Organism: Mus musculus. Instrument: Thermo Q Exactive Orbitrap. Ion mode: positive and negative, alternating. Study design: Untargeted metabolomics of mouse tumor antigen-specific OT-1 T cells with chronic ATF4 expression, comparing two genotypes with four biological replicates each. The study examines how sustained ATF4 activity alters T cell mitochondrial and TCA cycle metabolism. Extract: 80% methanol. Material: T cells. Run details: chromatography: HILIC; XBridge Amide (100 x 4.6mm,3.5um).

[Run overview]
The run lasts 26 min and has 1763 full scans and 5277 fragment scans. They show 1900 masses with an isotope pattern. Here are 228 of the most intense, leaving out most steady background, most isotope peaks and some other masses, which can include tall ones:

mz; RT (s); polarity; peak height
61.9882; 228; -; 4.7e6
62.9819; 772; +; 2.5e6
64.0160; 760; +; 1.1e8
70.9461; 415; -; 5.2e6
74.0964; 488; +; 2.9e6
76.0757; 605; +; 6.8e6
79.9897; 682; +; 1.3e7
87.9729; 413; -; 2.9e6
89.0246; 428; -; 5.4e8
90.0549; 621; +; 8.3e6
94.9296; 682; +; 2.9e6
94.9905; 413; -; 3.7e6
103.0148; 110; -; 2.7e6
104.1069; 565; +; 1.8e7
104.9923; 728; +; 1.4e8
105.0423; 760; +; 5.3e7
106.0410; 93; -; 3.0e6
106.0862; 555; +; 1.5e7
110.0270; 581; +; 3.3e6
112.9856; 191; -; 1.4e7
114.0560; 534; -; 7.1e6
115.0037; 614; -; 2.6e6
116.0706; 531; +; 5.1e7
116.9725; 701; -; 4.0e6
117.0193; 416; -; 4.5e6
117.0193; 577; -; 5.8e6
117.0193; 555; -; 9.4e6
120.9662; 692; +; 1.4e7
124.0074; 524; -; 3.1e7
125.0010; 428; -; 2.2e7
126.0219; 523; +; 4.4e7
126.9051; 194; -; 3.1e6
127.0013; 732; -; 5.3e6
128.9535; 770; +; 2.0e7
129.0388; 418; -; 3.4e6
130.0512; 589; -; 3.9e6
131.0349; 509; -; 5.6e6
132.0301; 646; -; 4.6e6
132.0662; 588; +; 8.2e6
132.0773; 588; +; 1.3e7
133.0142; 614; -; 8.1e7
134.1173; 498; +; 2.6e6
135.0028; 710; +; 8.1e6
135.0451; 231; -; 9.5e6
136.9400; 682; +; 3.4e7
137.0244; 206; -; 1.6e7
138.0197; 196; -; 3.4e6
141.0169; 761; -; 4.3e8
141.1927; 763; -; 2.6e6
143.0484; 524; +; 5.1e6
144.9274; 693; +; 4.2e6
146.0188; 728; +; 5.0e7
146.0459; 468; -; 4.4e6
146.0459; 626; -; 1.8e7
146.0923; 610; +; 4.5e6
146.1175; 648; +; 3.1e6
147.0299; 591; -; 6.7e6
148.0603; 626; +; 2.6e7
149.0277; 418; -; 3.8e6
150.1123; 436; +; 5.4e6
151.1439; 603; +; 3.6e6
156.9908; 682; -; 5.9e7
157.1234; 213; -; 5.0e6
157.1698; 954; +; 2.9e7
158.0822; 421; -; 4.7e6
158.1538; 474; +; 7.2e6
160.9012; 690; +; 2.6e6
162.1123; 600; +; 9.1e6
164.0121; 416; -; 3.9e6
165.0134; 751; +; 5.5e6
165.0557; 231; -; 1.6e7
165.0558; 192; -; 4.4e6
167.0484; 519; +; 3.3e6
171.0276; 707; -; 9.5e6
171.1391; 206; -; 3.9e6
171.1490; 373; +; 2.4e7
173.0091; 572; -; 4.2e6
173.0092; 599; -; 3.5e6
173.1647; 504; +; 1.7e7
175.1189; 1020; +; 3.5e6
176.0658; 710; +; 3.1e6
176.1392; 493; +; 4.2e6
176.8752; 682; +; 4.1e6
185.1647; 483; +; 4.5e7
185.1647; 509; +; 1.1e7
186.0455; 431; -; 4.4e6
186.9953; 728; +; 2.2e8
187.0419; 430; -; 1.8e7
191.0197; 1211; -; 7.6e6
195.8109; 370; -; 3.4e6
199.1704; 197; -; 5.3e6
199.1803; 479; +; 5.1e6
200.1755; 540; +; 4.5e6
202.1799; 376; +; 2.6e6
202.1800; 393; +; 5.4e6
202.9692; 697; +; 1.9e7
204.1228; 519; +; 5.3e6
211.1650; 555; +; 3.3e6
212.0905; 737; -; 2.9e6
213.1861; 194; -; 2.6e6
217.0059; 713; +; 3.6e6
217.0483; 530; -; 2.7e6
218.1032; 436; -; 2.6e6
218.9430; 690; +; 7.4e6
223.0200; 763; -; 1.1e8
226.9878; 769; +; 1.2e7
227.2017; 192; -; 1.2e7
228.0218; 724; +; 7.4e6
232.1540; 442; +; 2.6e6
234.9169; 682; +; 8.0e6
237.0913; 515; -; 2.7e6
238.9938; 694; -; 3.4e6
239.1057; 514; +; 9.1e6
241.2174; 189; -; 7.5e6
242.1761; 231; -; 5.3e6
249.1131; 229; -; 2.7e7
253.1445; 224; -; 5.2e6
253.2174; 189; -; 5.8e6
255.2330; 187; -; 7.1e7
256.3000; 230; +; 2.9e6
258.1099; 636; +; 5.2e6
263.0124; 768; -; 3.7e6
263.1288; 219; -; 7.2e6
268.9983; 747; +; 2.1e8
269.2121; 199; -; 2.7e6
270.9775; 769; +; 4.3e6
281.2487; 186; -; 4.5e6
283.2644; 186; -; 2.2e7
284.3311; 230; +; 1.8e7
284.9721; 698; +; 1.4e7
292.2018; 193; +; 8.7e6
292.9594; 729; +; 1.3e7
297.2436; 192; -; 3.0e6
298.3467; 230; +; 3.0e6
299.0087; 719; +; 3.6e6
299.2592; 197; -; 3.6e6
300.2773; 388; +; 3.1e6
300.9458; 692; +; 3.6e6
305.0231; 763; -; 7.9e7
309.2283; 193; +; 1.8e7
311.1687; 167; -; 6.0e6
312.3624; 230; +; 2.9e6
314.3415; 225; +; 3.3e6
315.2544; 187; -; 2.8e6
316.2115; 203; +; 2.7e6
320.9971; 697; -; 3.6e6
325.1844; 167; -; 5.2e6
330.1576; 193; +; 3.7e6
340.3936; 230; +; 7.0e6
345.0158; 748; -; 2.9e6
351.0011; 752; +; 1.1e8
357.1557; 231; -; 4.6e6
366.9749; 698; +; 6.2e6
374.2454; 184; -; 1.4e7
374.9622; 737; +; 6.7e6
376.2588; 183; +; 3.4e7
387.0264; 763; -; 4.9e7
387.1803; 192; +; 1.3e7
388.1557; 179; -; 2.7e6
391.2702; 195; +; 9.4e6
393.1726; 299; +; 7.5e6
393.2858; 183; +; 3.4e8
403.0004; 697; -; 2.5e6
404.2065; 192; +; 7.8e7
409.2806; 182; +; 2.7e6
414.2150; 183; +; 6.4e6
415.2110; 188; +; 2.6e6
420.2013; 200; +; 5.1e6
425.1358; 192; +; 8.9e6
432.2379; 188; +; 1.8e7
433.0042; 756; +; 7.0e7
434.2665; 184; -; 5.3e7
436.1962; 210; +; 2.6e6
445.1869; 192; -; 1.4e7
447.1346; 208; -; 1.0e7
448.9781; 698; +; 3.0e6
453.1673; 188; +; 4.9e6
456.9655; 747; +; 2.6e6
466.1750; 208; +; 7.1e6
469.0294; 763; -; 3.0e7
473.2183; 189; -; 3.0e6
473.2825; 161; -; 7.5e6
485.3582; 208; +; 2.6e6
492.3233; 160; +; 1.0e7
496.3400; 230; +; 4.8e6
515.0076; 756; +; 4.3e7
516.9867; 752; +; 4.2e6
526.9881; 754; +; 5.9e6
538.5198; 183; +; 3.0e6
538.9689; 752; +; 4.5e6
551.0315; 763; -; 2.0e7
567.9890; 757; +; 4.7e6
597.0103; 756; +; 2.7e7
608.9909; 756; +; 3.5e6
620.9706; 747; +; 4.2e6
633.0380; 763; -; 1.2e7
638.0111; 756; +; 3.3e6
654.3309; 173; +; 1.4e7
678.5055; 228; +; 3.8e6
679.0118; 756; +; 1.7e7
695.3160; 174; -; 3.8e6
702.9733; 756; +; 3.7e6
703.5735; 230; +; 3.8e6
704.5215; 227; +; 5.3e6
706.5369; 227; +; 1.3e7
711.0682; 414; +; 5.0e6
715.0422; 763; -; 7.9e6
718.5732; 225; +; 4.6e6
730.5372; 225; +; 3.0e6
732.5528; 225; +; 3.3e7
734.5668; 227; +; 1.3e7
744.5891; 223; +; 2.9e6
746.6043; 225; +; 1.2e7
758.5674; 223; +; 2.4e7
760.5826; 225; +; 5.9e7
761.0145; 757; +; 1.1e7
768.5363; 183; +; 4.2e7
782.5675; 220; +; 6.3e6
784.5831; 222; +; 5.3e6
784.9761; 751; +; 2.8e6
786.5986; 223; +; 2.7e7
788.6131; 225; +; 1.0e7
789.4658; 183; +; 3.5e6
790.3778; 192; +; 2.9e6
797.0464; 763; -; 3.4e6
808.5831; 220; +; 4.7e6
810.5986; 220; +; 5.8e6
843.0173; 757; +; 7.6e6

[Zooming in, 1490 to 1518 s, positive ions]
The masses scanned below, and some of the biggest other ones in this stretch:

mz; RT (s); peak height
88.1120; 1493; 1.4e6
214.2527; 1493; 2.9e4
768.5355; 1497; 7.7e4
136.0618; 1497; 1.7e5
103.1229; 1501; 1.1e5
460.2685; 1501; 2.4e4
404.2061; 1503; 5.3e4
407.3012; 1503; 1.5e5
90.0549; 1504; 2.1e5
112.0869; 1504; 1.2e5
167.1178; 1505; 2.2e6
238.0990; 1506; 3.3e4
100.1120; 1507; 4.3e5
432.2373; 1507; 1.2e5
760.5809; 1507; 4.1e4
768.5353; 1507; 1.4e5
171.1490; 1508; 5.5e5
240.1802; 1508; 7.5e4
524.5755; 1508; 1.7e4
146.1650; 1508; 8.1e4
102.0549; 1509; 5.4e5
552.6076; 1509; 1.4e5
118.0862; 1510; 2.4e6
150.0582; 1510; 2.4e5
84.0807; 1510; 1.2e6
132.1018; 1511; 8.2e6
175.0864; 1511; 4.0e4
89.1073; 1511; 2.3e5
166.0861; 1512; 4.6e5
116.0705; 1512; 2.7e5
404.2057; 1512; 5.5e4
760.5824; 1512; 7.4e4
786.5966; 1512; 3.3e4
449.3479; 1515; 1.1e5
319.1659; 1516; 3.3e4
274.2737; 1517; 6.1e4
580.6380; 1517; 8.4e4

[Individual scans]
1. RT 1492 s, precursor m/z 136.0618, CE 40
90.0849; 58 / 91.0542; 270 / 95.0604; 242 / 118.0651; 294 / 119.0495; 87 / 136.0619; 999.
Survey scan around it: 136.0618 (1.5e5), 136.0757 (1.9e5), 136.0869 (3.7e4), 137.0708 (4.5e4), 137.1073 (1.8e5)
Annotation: Tentative composition C5H6N5+. This scan alone may not settle the call. The spectrum may be mixed.

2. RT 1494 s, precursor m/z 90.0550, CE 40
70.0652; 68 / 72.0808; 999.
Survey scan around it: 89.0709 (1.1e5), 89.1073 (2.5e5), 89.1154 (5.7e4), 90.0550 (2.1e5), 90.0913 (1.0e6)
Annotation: Composition C3H8NO2+; not identified further. Much of the strong signal is not assigned to this ion. The spectrum may be mixed.

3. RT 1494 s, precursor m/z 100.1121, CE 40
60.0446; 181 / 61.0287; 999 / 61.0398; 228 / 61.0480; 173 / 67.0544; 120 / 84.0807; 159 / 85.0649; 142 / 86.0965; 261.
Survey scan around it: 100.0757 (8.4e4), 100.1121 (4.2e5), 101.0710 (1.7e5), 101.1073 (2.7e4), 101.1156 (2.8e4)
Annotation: Tentative composition C6H14N+. Much of the strong signal is not assigned to this ion.

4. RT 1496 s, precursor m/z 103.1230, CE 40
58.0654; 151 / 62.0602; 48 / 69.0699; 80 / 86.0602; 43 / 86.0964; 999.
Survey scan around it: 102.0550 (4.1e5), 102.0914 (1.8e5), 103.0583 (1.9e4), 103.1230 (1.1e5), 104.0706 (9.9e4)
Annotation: Likely Cadaverine, NCCCCCN (C5H14N2, [M+H]+). Estimated probability 0.75.
Annotated peaks:
58.0654 = C3H8N+
86.0964 = C5H12N+
Possible structures for C5H14N2 [M+H]+ (probability):
Cadaverine, NCCCCCN 75%
not listed 25%

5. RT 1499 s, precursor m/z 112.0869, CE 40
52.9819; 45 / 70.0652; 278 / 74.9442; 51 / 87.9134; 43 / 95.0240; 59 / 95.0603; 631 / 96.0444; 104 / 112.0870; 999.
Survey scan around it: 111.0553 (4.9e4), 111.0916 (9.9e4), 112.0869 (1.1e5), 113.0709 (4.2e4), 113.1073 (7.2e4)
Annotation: Likely formula C5H9N3 ([M+H]+, ion C5H10N3+). Estimated probability 0.87.
Annotated peaks:
70.0652 = C4H8N+
95.0603 = C5H7N2+
112.0870 = precursor
Possible structures for C5H9N3 [M+H]+ (probability):
Histamine, NCCc1c[nH]cn1 28%
2,5-dihydropyrrole-1-carboximidamide, N=C(N)N1CC=CC1 13%
not listed 59%

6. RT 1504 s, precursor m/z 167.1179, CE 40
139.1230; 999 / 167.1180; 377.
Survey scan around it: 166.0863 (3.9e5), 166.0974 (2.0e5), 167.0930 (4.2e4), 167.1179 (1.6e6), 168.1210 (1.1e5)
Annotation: Composition C9H15N2O+; not identified further. Estimated probability 0.96.
Annotated peaks:
139.1230 = C8H15N2+
167.1180 = precursor

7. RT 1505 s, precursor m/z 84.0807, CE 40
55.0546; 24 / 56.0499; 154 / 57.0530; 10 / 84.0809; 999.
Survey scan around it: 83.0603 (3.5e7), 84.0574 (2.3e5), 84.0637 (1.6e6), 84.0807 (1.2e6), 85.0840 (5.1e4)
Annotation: Composition C5H10N+; not identified further. May be an in-source fragment. Estimated probability 1.00.
Annotated peaks:
55.0546 = C4H7+
56.0499 = C3H6N+
84.0809 = precursor

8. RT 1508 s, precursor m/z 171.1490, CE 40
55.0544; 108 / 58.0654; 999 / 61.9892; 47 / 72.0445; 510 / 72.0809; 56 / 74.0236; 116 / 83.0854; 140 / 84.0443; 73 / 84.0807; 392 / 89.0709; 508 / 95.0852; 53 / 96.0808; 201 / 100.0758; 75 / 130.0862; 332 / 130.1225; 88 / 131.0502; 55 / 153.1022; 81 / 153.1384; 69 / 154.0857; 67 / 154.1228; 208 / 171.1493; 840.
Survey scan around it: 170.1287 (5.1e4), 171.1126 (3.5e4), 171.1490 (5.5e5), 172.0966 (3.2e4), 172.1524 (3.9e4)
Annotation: Composition C9H19N2O+; not identified further. Estimated probability 1.00.
Annotated peaks:
55.0544 = C4H7+
58.0654 = C3H8N+
72.0445 = C3H6NO+
72.0809 = C4H10N+
83.0854 = C6H11+
84.0443 = C4H6NO+
84.0807 = C5H10N+
89.0709 = C3H9N2O+
95.0852 = C7H11+
96.0808 = C6H10N+
100.0758 = C5H10NO+
130.1225 = C7H16NO+
153.1384 = C9H17N2+
154.1228 = C9H16NO+
171.1493 = precursor

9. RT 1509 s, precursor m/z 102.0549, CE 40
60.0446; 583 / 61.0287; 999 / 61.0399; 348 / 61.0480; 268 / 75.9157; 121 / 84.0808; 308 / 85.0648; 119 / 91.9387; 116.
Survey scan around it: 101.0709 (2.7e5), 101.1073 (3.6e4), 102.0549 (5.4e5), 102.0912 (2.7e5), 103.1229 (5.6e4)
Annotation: Composition C4H8NO2+; not identified further. May be an in-source fragment. Estimated probability 0.99.
Annotated peaks:
60.0446 = C2H6NO+
61.0287 = C2H5O2+

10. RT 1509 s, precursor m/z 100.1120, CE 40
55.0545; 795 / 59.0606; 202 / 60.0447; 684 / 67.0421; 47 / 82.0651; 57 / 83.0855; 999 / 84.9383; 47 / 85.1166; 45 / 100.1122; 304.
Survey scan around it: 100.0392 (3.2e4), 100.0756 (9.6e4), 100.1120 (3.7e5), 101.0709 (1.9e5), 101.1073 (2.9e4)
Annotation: Composition C6H14N+; not identified further. Estimated probability 1.00.
Annotated peaks:
55.0545 = C4H7+
83.0855 = C6H11+
100.1122 = precursor

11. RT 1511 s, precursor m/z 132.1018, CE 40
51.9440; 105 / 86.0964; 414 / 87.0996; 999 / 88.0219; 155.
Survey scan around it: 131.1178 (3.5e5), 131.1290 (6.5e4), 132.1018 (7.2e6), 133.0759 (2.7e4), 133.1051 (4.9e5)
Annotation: Likely formula C6H13NO2 ([M+H]+, ion C6H14NO2+). Much of the strong signal is not assigned to this ion.

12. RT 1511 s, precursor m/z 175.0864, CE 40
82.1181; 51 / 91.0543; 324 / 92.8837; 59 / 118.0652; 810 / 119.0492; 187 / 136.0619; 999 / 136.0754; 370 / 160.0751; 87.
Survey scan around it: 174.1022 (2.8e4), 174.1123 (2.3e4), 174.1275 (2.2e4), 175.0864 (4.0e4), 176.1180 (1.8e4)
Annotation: Small ions: 136.0619 C5H6N5+, 118.0652 C8H8N+, 91.0543 C7H7+. Often a marker: 136.0619 (protonated adenine), 91.0543 (benzyl or tropylium); isomers are possible.

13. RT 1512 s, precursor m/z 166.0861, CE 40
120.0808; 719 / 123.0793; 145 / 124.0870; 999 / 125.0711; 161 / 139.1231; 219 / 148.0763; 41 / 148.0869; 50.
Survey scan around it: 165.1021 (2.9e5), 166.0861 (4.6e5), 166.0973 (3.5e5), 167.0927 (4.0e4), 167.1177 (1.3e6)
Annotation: Likely Phenylalanine, NC(Cc1ccccc1)C(=O)O (C9H11NO2, [M+H]+).

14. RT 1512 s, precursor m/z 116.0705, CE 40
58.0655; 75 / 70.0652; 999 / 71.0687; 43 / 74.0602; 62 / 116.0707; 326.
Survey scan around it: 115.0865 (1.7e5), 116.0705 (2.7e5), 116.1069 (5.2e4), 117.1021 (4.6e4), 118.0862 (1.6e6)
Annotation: [M+H]+ of C5H9NO2; probably Proline, O=C(O)C1CCCN1 or a near isomer. Estimated probability 0.79. Likely class: Carboxylic acids and derivatives.
Annotated peaks:
58.0655 = C3H8N+
70.0652 = C4H8N+
74.0602 = C3H8NO+
116.0707 = precursor
Possible structures for C5H9NO2 [M+H]+ (probability):
Proline, O=C(O)C1CCCN1 40%
not listed 60%

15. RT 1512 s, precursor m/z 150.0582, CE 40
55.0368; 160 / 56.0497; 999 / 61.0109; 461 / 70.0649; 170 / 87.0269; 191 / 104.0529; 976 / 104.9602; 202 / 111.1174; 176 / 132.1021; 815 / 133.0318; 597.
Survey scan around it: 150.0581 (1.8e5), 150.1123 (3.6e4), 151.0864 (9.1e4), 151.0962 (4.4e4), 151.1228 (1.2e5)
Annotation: Likely Methionine, CSCCC(N)C(=O)O (C5H11NO2S, [M+H]+). Estimated probability 0.87. Likely class: Carboxylic acids and derivatives.
Annotated peaks:
56.0497 = C3H6N+
61.0109 = C2H5S+
70.0649 = C4H8N+
87.0269 = C4H7S+
104.0529 = C4H10NS+
133.0318 = C5H9O2S+
Possible structures for C5H11NO2S [M+H]+ (probability):
Methionine, CSCCC(N)C(=O)O 87%
not listed 13%

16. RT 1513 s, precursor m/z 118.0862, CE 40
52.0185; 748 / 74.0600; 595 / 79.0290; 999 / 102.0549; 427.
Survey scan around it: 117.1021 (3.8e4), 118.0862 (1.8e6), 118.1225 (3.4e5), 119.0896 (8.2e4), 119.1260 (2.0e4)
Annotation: Composition C5H12NO2+; not identified further. Estimated probability 1.00.
Annotated peaks:
52.0185 = C3H2N+
74.0600 = C3H8NO+
102.0549 = C4H8NO2+

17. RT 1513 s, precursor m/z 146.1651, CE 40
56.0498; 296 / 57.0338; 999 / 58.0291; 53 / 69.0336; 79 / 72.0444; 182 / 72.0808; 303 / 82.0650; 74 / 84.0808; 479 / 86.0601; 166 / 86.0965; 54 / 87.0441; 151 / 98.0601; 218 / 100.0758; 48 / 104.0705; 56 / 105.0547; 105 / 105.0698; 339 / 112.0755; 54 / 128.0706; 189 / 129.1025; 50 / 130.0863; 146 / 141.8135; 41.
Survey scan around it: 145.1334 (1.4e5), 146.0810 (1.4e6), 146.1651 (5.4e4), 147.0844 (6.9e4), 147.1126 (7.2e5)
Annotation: Composition C7H20N3+; not identified further. The spectrum may be mixed.

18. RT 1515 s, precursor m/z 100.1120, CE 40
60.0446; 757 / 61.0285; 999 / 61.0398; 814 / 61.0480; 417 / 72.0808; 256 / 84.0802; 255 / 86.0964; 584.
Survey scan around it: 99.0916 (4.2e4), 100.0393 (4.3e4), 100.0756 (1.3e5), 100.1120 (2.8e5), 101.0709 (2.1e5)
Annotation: Tentative composition C6H14N+. Much of the strong signal is not assigned to this ion.

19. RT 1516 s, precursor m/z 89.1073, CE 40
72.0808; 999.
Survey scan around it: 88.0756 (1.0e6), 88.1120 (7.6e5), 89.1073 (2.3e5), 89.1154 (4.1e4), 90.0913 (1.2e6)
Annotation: Likely formula C4H12N2 ([M+H]+, ion C4H13N2+). Estimated probability 0.87.
Annotated peaks:
72.0808 = C4H10N+
Possible structures for C4H12N2 [M+H]+ (probability):
Putrescine, NCCCCN 18%
1,1-Dimethylethylenediamine, CN(C)CCN 9%
not listed 73%

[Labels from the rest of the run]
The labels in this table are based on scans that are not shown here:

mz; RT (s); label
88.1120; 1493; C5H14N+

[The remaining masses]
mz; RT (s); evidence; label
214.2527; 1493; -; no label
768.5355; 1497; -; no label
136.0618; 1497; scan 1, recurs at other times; tentatively C5H6N5+ (the spectrum may be mixed) (perhaps background, or a peak's tail)
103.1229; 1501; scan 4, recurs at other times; likely Cadaverine, C5H14N2 [M+H]+ (perhaps background, or a peak's tail)
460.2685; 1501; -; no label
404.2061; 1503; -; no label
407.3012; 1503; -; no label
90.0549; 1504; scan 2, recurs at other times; probably C3H8NO2+ (the spectrum may be mixed) (perhaps background, or a peak's tail)
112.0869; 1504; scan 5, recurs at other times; probably C5H9N3 [M+H]+ (perhaps background, or a peak's tail)
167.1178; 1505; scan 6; C9H15N2O+
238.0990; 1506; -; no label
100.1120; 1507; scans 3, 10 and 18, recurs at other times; tentatively C6H14N+ (the spectrum may be mixed) (perhaps background, or a peak's tail)
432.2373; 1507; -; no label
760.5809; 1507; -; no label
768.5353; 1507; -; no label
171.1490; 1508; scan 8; C9H19N2O+
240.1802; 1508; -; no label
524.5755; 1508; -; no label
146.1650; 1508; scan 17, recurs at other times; probably C7H20N3+ (the spectrum may be mixed) (perhaps background, or a peak's tail)
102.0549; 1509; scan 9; C4H8NO2+
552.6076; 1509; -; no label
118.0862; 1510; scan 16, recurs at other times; C5H12NO2+ (perhaps background, or a peak's tail)
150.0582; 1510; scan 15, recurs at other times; likely Methionine, C5H11NO2S [M+H]+ (perhaps background, or a peak's tail)
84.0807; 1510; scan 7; C5H10N+
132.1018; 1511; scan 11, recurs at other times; probably C6H13NO2 [M+H]+ (the spectrum may be mixed) (perhaps background, or a peak's tail)
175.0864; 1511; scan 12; no label
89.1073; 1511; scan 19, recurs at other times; probably C4H12N2 [M+H]+ (perhaps background, or a peak's tail)
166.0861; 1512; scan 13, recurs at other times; likely Phenylalanine, C9H11NO2 [M+H]+ (perhaps background, or a peak's tail)
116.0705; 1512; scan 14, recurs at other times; likely Proline or an isomer, C5H9NO2 [M+H]+ (perhaps background, or a peak's tail)
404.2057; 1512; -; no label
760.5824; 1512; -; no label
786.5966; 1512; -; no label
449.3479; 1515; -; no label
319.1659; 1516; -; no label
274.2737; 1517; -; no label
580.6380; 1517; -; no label